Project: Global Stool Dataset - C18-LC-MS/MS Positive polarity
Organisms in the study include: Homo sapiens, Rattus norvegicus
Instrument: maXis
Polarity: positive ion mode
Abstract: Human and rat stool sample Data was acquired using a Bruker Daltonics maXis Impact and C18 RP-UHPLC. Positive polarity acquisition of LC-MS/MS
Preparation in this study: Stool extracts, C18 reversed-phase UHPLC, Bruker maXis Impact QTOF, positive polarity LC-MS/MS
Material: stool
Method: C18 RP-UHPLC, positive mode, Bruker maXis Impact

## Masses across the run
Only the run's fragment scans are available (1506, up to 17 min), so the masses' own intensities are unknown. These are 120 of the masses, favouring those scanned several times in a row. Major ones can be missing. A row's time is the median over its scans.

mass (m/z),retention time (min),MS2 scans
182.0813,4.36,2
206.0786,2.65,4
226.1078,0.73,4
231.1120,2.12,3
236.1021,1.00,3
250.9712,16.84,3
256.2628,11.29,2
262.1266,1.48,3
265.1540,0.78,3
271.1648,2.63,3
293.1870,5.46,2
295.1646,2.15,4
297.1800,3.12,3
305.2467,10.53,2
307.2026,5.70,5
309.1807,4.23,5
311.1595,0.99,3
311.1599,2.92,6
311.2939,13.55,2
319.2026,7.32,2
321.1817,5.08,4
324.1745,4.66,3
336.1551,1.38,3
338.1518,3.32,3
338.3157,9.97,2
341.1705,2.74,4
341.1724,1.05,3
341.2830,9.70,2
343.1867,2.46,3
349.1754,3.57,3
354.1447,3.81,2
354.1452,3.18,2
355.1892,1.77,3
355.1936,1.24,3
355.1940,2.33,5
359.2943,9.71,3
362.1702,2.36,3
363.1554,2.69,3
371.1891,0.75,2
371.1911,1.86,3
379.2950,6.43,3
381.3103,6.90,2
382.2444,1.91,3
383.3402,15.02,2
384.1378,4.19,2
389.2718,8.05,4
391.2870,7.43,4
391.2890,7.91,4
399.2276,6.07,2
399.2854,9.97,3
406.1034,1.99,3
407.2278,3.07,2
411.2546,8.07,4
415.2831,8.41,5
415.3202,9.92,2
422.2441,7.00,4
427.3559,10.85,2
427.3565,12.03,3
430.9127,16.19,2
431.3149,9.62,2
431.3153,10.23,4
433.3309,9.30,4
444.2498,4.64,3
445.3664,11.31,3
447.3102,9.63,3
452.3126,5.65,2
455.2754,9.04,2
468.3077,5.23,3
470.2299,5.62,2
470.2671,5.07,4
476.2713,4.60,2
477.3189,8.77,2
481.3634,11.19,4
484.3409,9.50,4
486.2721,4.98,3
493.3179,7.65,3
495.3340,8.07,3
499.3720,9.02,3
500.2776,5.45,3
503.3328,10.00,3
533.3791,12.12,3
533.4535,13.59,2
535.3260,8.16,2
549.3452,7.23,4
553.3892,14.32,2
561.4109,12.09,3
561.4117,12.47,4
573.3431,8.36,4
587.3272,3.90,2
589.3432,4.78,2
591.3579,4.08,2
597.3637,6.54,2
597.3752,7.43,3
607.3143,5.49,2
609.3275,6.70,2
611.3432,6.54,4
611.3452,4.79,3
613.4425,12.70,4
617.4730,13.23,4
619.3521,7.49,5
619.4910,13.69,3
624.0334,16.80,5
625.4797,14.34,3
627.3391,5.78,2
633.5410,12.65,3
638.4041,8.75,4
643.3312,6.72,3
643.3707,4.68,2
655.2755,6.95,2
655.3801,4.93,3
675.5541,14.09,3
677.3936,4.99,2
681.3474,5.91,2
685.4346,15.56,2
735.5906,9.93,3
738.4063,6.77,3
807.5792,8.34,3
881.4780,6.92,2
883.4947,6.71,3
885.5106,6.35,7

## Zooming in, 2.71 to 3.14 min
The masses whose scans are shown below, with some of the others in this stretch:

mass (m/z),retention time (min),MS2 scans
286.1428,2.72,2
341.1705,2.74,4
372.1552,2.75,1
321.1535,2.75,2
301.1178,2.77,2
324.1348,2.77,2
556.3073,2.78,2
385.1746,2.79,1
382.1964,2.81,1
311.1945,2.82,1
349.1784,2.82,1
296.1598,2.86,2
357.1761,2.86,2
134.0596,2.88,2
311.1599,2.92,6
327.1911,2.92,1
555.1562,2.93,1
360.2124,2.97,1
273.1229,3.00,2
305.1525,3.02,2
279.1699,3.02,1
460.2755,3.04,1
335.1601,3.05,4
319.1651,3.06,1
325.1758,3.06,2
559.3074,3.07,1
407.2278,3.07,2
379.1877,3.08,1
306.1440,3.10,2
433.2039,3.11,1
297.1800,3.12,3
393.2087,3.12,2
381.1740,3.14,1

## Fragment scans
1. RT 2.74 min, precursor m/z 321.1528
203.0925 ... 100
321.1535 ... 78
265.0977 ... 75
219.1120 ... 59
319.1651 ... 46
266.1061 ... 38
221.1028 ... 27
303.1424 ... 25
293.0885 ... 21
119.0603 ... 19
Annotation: Neutral losses: H2O to 303.1424.

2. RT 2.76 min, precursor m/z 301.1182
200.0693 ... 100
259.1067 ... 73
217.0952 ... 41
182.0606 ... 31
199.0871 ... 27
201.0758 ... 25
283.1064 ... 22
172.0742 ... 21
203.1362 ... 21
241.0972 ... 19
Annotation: C16H17N2O4+; most likely C16H16N2O4 as [M+H]+. No structure assigned.
Peak assignments:
172.0742 C11H10NO+
182.0606 C12H8NO+
199.0871 C12H11N2O+
200.0693 C12H10NO2+
217.0952 C12H13N2O2+
241.0972 C14H13N2O2+
259.1067 C14H15N2O3+
283.1064 C16H15N2O3+
Chance of each structure for C16H16N2O4 [M+H]+:
CC(=O)Nc1ccc(O)c(-c2cc(NC(C)=O)ccc2O)c1 50%
CC(=O)Nc1cc(-c2ccc(O)c(NC(C)=O)c2)ccc1O 10%
CC(=O)c1ccc(O)c(-c2cc(C(C)=O)c(N)c(N)c2O)c1 4%
something else 36%

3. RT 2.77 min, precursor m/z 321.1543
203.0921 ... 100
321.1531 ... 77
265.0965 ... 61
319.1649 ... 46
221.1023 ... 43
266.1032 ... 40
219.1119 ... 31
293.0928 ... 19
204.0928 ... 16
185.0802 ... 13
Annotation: No annotation.

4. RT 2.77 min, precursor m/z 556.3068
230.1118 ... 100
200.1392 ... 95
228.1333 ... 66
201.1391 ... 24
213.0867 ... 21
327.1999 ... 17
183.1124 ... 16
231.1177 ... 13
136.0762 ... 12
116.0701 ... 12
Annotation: C24H42N7O8+; most likely C24H41N7O8 as [M+H]+. No structure assigned.
Peak assignments:
116.0701 C5H10NO2+
136.0762 C8H10NO+
183.1124 C9H15N2O2+
200.1392 C9H18N3O2+
201.1391 C13H17N2+
228.1333 C10H18N3O3+
Chance of each structure for C24H41N7O8 [M+H]+:
CCC(C)C(NC(=O)C(N)CC(N)=O)C(=O)NC(C(=O)N1CCCC1C(=O)NC(CC(N)=O)C(=O)O)C(C)C (in silico) 14%
CC(C)CC(NC(=O)C(N)CC(N)=O)C(=O)NC(C(=O)N1CCCC1C(=O)NC(CC(N)=O)C(=O)O)C(C)C (in silico) 5%
CC(NC(=O)CN)C(=O)NC(C(=O)NC(C(=O)N1CCCC1C(=O)NC(CC(N)=O)C(=O)O)C(C)C)C(C)C 4%
something else 77%

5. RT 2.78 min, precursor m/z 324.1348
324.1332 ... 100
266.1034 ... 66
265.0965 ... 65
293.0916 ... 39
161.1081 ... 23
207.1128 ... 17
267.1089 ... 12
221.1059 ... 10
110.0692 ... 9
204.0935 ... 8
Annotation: C18H18N3O3+; most likely C18H17N3O3 as [M+H]+. No structure assigned. Class: Azoles.
Peak assignments:
161.1081 C10H13N2+
221.1059 C15H13N2+
265.0965 C16H13N2O2+
293.0916 C17H13N2O3+
324.1332 precursor
Chance of each structure for C18H17N3O3 [M+H]+:
CNC(=O)Cc1c(-c2ccc(C(=O)O)cc2)nc2ccc(C)cn12 (in silico) 14%
CNC(=O)Cc1c(-c2ccc(C)cc2)nc2ccc(C(=O)O)cn12 (in silico) 7%
something else 79%

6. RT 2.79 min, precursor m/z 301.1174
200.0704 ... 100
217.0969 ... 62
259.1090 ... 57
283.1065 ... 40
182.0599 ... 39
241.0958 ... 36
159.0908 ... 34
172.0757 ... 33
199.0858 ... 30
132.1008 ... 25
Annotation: C16H17N2O4+; most likely C16H16N2O4 as [M+H]+. No structure assigned.
Peak assignments:
159.0908 C10H11N2+
172.0757 C11H10NO+
182.0599 C12H8NO+
199.0858 C12H11N2O+
200.0704 C12H10NO2+
217.0969 C12H13N2O2+
241.0958 C14H13N2O2+
259.1090 C14H15N2O3+
283.1065 C16H15N2O3+
Chance of each structure for C16H16N2O4 [M+H]+:
CC(=O)Nc1ccc(O)c(-c2cc(NC(C)=O)ccc2O)c1 31%
CC(=O)Nc1ccc(-c2ccc(NC(C)=O)c(O)c2)cc1O 14%
CC(=O)Nc1ccc(-c2ccc(NC(C)=O)c(O)c2)c(O)c1 (in silico) 3%
something else 52%

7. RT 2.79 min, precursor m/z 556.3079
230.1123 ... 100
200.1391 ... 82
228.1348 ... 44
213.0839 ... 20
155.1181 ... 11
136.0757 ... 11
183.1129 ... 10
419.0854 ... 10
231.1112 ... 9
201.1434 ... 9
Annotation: C24H42N7O8+; most likely C24H41N7O8 as [M+H]+. No structure assigned.
Peak assignments:
136.0757 C8H10NO+
155.1181 C8H15N2O+
183.1129 C9H15N2O2+
200.1391 C9H18N3O2+
228.1348 C10H18N3O3+
231.1112 C13H15N2O2+
Chance of each structure for C24H41N7O8 [M+H]+:
CCC(C)C(NC(=O)C(N)CC(N)=O)C(=O)NC(C(=O)N1CCCC1C(=O)NC(CC(N)=O)C(=O)O)C(C)C (in silico) 14%
CC(C)CC(NC(=O)C(N)CC(N)=O)C(=O)NC(C(=O)N1CCCC1C(=O)NC(CC(N)=O)C(=O)O)C(C)C (in silico) 5%
CC(NC(=O)CN)C(=O)NC(C(=O)NC(C(=O)N1CCCC1C(=O)NC(CC(N)=O)C(=O)O)C(C)C)C(C)C 4%
something else 77%

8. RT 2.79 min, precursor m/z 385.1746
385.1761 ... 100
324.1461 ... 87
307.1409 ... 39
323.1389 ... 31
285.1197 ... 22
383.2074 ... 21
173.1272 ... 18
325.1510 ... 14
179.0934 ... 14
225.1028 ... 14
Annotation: Best ion formula, uncertain: C21H25N2O5+. A better scan would help confirm this.
Peak assignments:
173.1272 C8H17N2O2+
225.1028 C14H13N2O+
323.1389 C19H19N2O3+
385.1761 precursor

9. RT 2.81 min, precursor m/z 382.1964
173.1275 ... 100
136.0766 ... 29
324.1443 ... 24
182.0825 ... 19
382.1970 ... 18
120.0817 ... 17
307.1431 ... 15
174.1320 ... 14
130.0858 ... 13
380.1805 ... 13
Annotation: Best ion formula, uncertain: C18H28N3O6+.
Peak assignments:
120.0817 C8H10N+
130.0858 C6H12NO2+
136.0766 C8H10NO+
173.1275 C8H17N2O2+
182.0825 C9H12NO3+
324.1443 C16H22NO6+
382.1970 precursor
Chance of each structure for C18H27N3O6 [M+H]+:
Thr-Val-Tyr, CC(C)C(NC(=O)C(N)C(C)O)C(=O)NC(Cc1ccc(O)cc1)C(=O)O 14%
Val-Thr-Tyr, CC(C)C(N)C(=O)NC(C(=O)NC(Cc1ccc(O)cc1)C(=O)O)C(C)O 10%
Ser-Leu-Tyr, CC(C)CC(NC(=O)C(N)CO)C(=O)NC(Cc1ccc(O)cc1)C(=O)O 9%
Ser-Ile-Tyr, CCC(C)C(NC(=O)C(N)CO)C(=O)NC(Cc1ccc(O)cc1)C(=O)O 7%
something else 60%

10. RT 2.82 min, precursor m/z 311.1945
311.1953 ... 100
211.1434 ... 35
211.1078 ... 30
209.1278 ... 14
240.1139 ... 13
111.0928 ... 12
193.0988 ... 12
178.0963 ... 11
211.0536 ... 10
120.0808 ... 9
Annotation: By mass alone: 120.0808 C8H10N+, 111.0928 C6H11N2+.

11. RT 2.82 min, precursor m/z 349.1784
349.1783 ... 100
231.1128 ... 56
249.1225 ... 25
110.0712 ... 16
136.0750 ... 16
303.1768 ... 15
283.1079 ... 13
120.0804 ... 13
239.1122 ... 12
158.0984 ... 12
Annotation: Formula candidates: C15H29N2O5S+, score 0.23.

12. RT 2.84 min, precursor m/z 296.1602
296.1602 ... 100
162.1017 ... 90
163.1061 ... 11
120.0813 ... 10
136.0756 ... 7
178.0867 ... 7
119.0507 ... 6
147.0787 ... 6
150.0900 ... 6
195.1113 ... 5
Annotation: C14H22N3O4+; most likely C14H21N3O4 as [M+H]+. No structure assigned. A better scan would help confirm this.
Peak assignments:
120.0813 C8H10N+
136.0756 C8H10NO+
150.0900 C9H12NO+
162.1017 C9H12N3+
178.0867 C10H12NO2+
195.1113 C10H15N2O2+
296.1602 precursor
Chance of each structure for C14H21N3O4 [M+H]+:
Cc1cc2nc(N)n(CC(O)C(O)C(O)CO)c2cc1C (in silico) 16%
something else 84%

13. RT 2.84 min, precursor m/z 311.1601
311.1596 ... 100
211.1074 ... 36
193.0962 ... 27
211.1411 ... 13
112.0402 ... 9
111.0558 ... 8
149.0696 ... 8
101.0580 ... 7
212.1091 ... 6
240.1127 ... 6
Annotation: By mass alone: 112.0402 C5H6NO2+, 111.0558 C5H7N2O+.

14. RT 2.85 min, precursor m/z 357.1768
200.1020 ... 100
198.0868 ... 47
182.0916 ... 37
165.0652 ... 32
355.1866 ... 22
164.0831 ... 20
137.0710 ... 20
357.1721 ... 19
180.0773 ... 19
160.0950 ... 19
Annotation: Formula candidates: C15H25N4O6+, score 0.10.

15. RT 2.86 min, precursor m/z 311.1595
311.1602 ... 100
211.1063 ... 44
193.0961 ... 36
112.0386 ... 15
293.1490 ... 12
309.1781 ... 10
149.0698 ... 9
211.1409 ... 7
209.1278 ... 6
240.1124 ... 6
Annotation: Best ion formula, uncertain: C15H23N2O5+.
Peak assignments:
112.0386 C5H6NO2+
149.0698 C8H9N2O+
193.0961 C10H13N2O2+
209.1278 C11H17N2O2+
211.1063 C10H15N2O3+
293.1490 C15H21N2O4+
311.1602 precursor

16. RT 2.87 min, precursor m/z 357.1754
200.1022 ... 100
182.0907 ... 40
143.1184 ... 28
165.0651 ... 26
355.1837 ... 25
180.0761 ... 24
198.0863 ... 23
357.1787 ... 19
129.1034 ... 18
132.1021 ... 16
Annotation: By mass alone: 129.1034 C6H13N2O+. Formula candidates: C15H25N4O6+, score 0.11.

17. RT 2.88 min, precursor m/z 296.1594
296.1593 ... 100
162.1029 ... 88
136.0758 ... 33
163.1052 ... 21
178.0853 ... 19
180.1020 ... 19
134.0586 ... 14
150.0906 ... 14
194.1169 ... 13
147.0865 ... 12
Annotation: Best ion formula, uncertain: C14H22N3O4+. A better scan would help confirm this.
Peak assignments:
134.0586 C8H8NO+
136.0758 C8H10NO+
150.0906 C9H12NO+
162.1029 C9H12N3+
178.0853 C10H12NO2+
194.1169 C11H16NO2+
296.1593 precursor
Chance of each structure for C14H21N3O4 [M+H]+:
Cc1cc2nc(N)n(CC(O)C(O)C(O)CO)c2cc1C (in silico) 16%
something else 84%

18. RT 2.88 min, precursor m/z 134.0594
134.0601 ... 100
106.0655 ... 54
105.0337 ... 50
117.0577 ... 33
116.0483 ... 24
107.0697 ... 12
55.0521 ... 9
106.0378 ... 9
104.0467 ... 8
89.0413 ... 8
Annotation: C8H8NO+; most likely C8H7NO as [M+H]+. No structure assigned.
Peak assignments:
105.0337 C7H5O+
106.0655 C7H8N+
116.0483 C8H6N+
134.0601 precursor
Chance of each structure for C8H7NO [M+H]+:
2-Oxindole, O=C1Cc2ccccc2N1 22%
5-hydroxyindole, Oc1ccc2[nH]ccc2c1 6%
2H-1,2-benzoxazine, C1=Cc2ccccc2ON1 4%
4-Hydroxyindole, Oc1cccc2[nH]ccc12 3%
something else 65%

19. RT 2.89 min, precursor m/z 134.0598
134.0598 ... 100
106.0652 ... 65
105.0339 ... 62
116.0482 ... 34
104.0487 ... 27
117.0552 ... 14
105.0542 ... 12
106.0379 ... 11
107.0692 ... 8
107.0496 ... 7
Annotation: C8H8NO+; most likely C8H7NO as [M+H]+. No structure assigned. Class: Indoles and derivatives. A better scan would help confirm this.
Peak assignments:
104.0487 C7H6N+
105.0339 C7H5O+
106.0652 C7H8N+
107.0496 C7H7O+
116.0482 C8H6N+
134.0598 precursor
Chance of each structure for C8H7NO [M+H]+:
2-Oxindole, O=C1Cc2ccccc2N1 16%
3-hydroxyindole, Oc1c[nH]c2ccccc12 4%
something else 80%

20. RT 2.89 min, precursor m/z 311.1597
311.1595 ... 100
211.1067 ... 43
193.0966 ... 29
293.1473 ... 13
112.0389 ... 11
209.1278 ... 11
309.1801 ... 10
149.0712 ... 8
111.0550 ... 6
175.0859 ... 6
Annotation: Best ion formula, uncertain: C15H23N2O5+.
Peak assignments:
111.0550 C5H7N2O+
112.0389 C5H6NO2+
149.0712 C8H9N2O+
175.0859 C10H11N2O+
193.0966 C10H13N2O2+
209.1278 C11H17N2O2+
211.1067 C10H15N2O3+
293.1473 C15H21N2O4+
311.1595 precursor

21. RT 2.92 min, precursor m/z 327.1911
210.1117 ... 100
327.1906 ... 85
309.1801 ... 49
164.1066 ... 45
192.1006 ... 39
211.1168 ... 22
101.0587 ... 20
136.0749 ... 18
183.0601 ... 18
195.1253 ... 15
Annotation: Best ion formula, uncertain: C16H27N2O5+.
Peak assignments:
101.0587 C5H9O2+
136.0749 C8H10NO+
164.1066 C10H14NO+
192.1006 C11H14NO2+
210.1117 C11H16NO3+
309.1801 C16H25N2O4+
327.1906 precursor

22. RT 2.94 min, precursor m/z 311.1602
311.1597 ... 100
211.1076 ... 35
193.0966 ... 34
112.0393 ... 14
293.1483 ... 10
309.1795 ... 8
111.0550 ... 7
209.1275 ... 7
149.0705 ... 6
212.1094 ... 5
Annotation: Best ion formula, uncertain: C15H23N2O5+.
Peak assignments:
111.0550 C5H7N2O+
112.0393 C5H6NO2+
149.0705 C8H9N2O+
193.0966 C10H13N2O2+
209.1275 C11H17N2O2+
211.1076 C10H15N2O3+
293.1483 C15H21N2O4+
311.1597 precursor

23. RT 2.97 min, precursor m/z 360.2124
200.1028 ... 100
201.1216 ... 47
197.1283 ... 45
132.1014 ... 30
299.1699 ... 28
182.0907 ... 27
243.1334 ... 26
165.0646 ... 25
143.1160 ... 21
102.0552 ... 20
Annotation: Best ion formula, uncertain: C16H30N3O6+. A better scan would help confirm this.
Peak assignments:
102.0552 C4H8NO2+
132.1014 C6H14NO2+
165.0646 C8H9N2O2+
182.0907 C8H12N3O2+
197.1283 C10H17N2O2+
200.1028 C8H14N3O3+
201.1216 C9H17N2O3+
243.1334 C11H19N2O4+

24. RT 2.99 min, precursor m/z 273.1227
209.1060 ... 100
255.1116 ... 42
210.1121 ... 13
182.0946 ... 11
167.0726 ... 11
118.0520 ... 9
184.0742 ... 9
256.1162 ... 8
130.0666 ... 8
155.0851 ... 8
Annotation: C15H17N2O3+; most likely C15H16N2O3 as [M+H]+. No structure assigned. Class: Carboxylic acids and derivatives.
Peak assignments:
155.0851 C12H11+
182.0946 C13H12N+
209.1060 C14H13N2+
255.1116 C15H15N2O2+

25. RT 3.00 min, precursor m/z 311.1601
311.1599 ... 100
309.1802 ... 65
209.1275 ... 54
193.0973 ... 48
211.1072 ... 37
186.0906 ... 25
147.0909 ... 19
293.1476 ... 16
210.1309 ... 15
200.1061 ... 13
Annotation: Neutral losses: H2O to 293.1476.

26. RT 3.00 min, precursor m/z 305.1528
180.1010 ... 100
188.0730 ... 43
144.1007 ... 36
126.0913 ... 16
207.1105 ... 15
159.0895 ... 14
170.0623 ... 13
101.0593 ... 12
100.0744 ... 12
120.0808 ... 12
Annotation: Formula candidates: C13H25N2O4S+, score 0.72. Top candidate: [M+H]+ of C13H24N2O4S. Assuming C13H25N2O4S+: assigned ions: 207.1105 C11H15N2O2+, 188.0730 C8H14NO2S+, 170.0623 C8H12NOS+, 144.1007 C7H14NO2+, 126.0913 C7H12NO+, 120.0808 C8H10N+, 101.0593 C5H9O2+, 100.0744 C5H10NO+.

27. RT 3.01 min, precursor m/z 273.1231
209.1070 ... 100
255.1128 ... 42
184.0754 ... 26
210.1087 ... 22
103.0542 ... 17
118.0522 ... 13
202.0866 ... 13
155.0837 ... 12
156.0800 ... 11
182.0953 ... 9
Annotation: C15H17N2O3+; most likely C15H16N2O3 as [M+H]+. No structure assigned. Class: Carboxylic acids and derivatives.
Peak assignments:
103.0542 C8H7+
156.0800 C11H10N+
182.0953 C13H12N+
184.0754 C12H10NO+
202.0866 C12H12NO2+
209.1070 C14H13N2+
255.1128 C15H15N2O2+

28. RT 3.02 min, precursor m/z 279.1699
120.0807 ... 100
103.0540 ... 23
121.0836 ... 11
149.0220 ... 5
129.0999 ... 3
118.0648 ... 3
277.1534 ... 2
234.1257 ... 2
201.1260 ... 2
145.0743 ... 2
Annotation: [M+H]+ of C15H22N2O3; a weak lead is 2-[[(2S)-2-amino-3-phenylpropanoyl]amino]hexanoic acid, CCCCC(NC(=O)C(N)Cc1ccccc1)C(=O)O or something close to it. Class: Carboxylic acids and derivatives.
Peak assignments:
103.0540 C8H7+
120.0807 C8H10N+
149.0220 C8H5O3+

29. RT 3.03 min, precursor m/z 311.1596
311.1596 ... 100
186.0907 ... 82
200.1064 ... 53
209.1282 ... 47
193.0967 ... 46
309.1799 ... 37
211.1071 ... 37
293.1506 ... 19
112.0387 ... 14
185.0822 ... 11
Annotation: Neutral losses: H2O to 293.1506. Formula candidates: C15H23N2O5+, score 0.84. Top candidate: [M+H]+ of C15H22N2O5. Assuming C15H23N2O5+: fragments: 293.1506 C15H21N2O4+, 211.1071 C10H15N2O3+, 209.1282 C11H17N2O2+, 200.1064 C13H14NO+, 193.0967 C10H13N2O2+, 186.0907 C12H12NO+, 185.0822 C9H13O4+, 112.0387 C5H6NO2+.

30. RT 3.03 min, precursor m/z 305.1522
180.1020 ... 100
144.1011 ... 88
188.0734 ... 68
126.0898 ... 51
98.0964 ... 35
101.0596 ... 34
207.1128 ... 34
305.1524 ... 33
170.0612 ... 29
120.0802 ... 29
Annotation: Formula candidates: C13H25N2O4S+, score 0.63. Top candidate: [M+H]+ of C13H24N2O4S. Assuming C13H25N2O4S+: fragments: 207.1128 C11H15N2O2+, 188.0734 C8H14NO2S+, 144.1011 C7H14NO2+, 126.0898 C7H12NO+, 120.0802 C8H10N+, 101.0596 C5H9O2+, 98.0964 C6H12N+.

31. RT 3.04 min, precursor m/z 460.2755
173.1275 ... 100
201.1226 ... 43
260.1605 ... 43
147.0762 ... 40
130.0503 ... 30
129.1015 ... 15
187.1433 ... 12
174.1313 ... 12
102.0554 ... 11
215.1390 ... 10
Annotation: By mass alone: 102.0554 C4H8NO2+.

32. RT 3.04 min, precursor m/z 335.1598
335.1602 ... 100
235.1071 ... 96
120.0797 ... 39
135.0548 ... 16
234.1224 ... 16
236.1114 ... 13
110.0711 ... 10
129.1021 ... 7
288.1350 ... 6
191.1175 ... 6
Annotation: Best ion formula, uncertain: C17H23N2O5+. A better scan would help confirm this.
Peak assignments:
120.0797 C8H10N+
129.1021 C6H13N2O+
135.0548 C7H7N2O+
191.1175 C11H15N2O+
235.1071 C12H15N2O3+

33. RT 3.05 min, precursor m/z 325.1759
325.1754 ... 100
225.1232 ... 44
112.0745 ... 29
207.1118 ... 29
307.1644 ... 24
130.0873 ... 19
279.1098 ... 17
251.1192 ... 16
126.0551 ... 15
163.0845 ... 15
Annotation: Best ion formula, uncertain: C16H25N2O5+. A better scan would help confirm this.
Peak assignments:
112.0745 C6H10NO+
126.0551 C6H8NO2+
130.0873 C6H12NO2+
207.1118 C11H15N2O2+
225.1232 C11H17N2O3+
307.1644 C16H23N2O4+
325.1754 precursor

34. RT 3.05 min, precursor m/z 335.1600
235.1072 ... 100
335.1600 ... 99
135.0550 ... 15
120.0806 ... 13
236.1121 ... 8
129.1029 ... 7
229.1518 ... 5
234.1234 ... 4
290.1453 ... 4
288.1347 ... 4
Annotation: C17H23N2O5+; most likely C17H22N2O5 as [M+H]+. No structure assigned. A better scan would help confirm this.
Peak assignments:
120.0806 C8H10N+
129.1029 C6H13N2O+
135.0550 C7H7N2O+
235.1072 C12H15N2O3+
335.1600 precursor

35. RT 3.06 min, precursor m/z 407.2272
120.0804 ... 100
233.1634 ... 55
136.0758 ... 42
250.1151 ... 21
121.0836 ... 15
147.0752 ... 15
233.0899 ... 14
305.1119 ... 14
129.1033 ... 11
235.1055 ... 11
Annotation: C20H31N4O5+; most likely C20H30N4O5 as [M+H]+. No structure assigned. Class: Polypeptides. A better scan would help confirm this.
Peak assignments:
120.0804 C8H10N+
129.1033 C6H13N2O+
136.0758 C8H10NO+
147.0752 C5H11N2O3+
233.1634 C14H21N2O+
305.1119 C15H17N2O5+
Chance of each structure for C20H30N4O5 [M+H]+:
Phe-Leu-Gln, CC(C)CC(NC(=O)C(N)Cc1ccccc1)C(=O)NC(CCC(N)=O)C(=O)O 17%
Phe-Ile-Gln, CCC(C)C(NC(=O)C(N)Cc1ccccc1)C(=O)NC(CCC(N)=O)C(=O)O 5%
something else 78%

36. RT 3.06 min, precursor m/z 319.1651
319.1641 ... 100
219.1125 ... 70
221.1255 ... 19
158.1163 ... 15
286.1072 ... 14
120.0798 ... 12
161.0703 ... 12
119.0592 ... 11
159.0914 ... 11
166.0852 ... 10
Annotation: No confident match or formula.

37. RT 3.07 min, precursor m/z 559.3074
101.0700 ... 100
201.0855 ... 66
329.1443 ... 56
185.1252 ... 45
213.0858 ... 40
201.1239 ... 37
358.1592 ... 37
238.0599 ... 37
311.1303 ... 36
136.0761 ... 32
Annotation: By mass alone: 101.0700 C4H9N2O+.

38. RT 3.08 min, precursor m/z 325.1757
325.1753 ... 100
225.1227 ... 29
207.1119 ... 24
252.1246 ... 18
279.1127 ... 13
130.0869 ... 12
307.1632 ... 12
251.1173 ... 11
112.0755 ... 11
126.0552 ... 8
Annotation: C16H25N2O5+; most likely C16H24N2O5 as [M+H]+. No structure assigned. A better scan would help confirm this.
Peak assignments:
112.0755 C6H10NO+
126.0552 C6H8NO2+
130.0869 C6H12NO2+
207.1119 C11H15N2O2+
225.1227 C11H17N2O3+
307.1632 C16H23N2O4+
325.1753 precursor
Chance of each structure for C16H24N2O5 [M+H]+:
Z-DAP(BOC)-OL, CC(C)(C)OC(=O)NCC(CO)NC(=O)OCc1ccccc1 5%
CC(C)(C)OC(=O)NC(CO)CNC(=O)OCc1ccccc1 3%
CC(C)(C)OC(=O)N1C(=O)CCC2(CNCC3(CC3)OC2)C1=O 3%
something else 89%

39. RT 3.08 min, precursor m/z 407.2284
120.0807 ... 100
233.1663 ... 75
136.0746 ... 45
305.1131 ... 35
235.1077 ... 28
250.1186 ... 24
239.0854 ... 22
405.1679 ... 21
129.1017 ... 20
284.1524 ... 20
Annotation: C20H31N4O5+; most likely C20H30N4O5 as [M+H]+. No structure assigned. Class: Polypeptides. A better scan would help confirm this.
Peak assignments:
120.0807 C8H10N+
129.1017 C6H13N2O+
136.0746 C8H10NO+
233.1663 C14H21N2O+
235.1077 C12H15N2O3+
250.1186 C12H16N3O3+
305.1131 C15H17N2O5+
Chance of each structure for C20H30N4O5 [M+H]+:
Phe-Leu-Gln, CC(C)CC(NC(=O)C(N)Cc1ccccc1)C(=O)NC(CCC(N)=O)C(=O)O 17%
Phe-Ile-Gln, CCC(C)C(NC(=O)C(N)Cc1ccccc1)C(=O)NC(CCC(N)=O)C(=O)O 5%
something else 78%

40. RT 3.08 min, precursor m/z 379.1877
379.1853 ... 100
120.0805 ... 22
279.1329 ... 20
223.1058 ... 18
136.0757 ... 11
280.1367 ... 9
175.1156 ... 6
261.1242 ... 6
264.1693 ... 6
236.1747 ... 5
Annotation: No confident match or formula.

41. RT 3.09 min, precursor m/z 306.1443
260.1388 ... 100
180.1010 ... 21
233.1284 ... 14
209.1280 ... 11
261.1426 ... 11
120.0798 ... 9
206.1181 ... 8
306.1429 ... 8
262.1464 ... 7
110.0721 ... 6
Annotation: Best ion formula, uncertain: C15H20N3O4+.
Peak assignments:
110.0721 C5H8N3+
120.0798 C8H10N+
206.1181 C12H16NO2+
209.1280 C11H17N2O2+
233.1284 C13H17N2O2+
260.1388 C14H18N3O2+
306.1429 precursor

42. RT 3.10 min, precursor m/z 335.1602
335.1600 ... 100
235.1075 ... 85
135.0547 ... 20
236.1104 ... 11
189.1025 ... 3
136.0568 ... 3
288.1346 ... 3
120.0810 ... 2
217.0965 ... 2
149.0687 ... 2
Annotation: C17H23N2O5+; most likely C17H22N2O5 as [M+H]+. No structure assigned. A better scan would help confirm this.
Peak assignments:
135.0547 C7H7N2O+
235.1075 C12H15N2O3+
335.1600 precursor

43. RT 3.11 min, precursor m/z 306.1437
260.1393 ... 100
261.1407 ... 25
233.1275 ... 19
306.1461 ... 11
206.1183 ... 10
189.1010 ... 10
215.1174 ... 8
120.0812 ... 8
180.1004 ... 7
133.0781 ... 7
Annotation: Neutral losses: CH2O2 to 260.1393. Formula candidates: C15H20N3O4+, score 0.86. Top candidate: [M+H]+ of C15H19N3O4. Assuming C15H20N3O4+: fragments: 260.1393 C14H18N3O2+, 233.1275 C13H17N2O2+, 215.1174 C13H15N2O+, 206.1183 C12H16NO2+, 189.1010 C11H13N2O+, 120.0812 C8H10N+.

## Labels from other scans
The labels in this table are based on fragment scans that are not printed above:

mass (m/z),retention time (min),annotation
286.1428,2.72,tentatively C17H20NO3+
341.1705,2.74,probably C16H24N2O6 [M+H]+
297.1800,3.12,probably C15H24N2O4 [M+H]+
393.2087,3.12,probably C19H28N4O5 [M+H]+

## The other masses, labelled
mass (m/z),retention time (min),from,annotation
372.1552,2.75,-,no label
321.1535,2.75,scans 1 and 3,no label
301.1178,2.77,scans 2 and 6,probably C16H16N2O4 [M+H]+
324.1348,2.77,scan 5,probably C18H17N3O3 [M+H]+
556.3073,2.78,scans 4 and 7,probably C24H41N7O8 [M+H]+
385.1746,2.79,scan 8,tentatively C21H25N2O5+
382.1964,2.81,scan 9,tentatively C18H28N3O6+
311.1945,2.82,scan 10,no label
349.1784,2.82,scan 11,no label
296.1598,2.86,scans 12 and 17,probably C14H21N3O4 [M+H]+
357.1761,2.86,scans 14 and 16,no label
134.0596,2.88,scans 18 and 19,probably C8H7NO [M+H]+
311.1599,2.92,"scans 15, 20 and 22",tentatively C15H23N2O5+
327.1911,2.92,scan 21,tentatively C16H27N2O5+
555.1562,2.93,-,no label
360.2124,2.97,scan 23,tentatively C16H30N3O6+
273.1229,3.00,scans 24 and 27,probably C15H16N2O3 [M+H]+
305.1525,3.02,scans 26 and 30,no label
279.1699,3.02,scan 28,"tentatively 2-[[(2S)-2-amino-3-phenylpropanoyl]amino]hexanoic acid or an isomer, C15H22N2O3 [M+H]+"
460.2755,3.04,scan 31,no label
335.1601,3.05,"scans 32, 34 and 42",probably C17H22N2O5 [M+H]+
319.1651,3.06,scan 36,no label
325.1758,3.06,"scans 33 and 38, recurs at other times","probably C16H24N2O5 [M+H]+ (perhaps background, or a peak's tail)"
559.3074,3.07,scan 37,no label
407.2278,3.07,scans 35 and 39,probably C20H30N4O5 [M+H]+
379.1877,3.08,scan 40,no label
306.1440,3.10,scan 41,tentatively C15H20N3O4+
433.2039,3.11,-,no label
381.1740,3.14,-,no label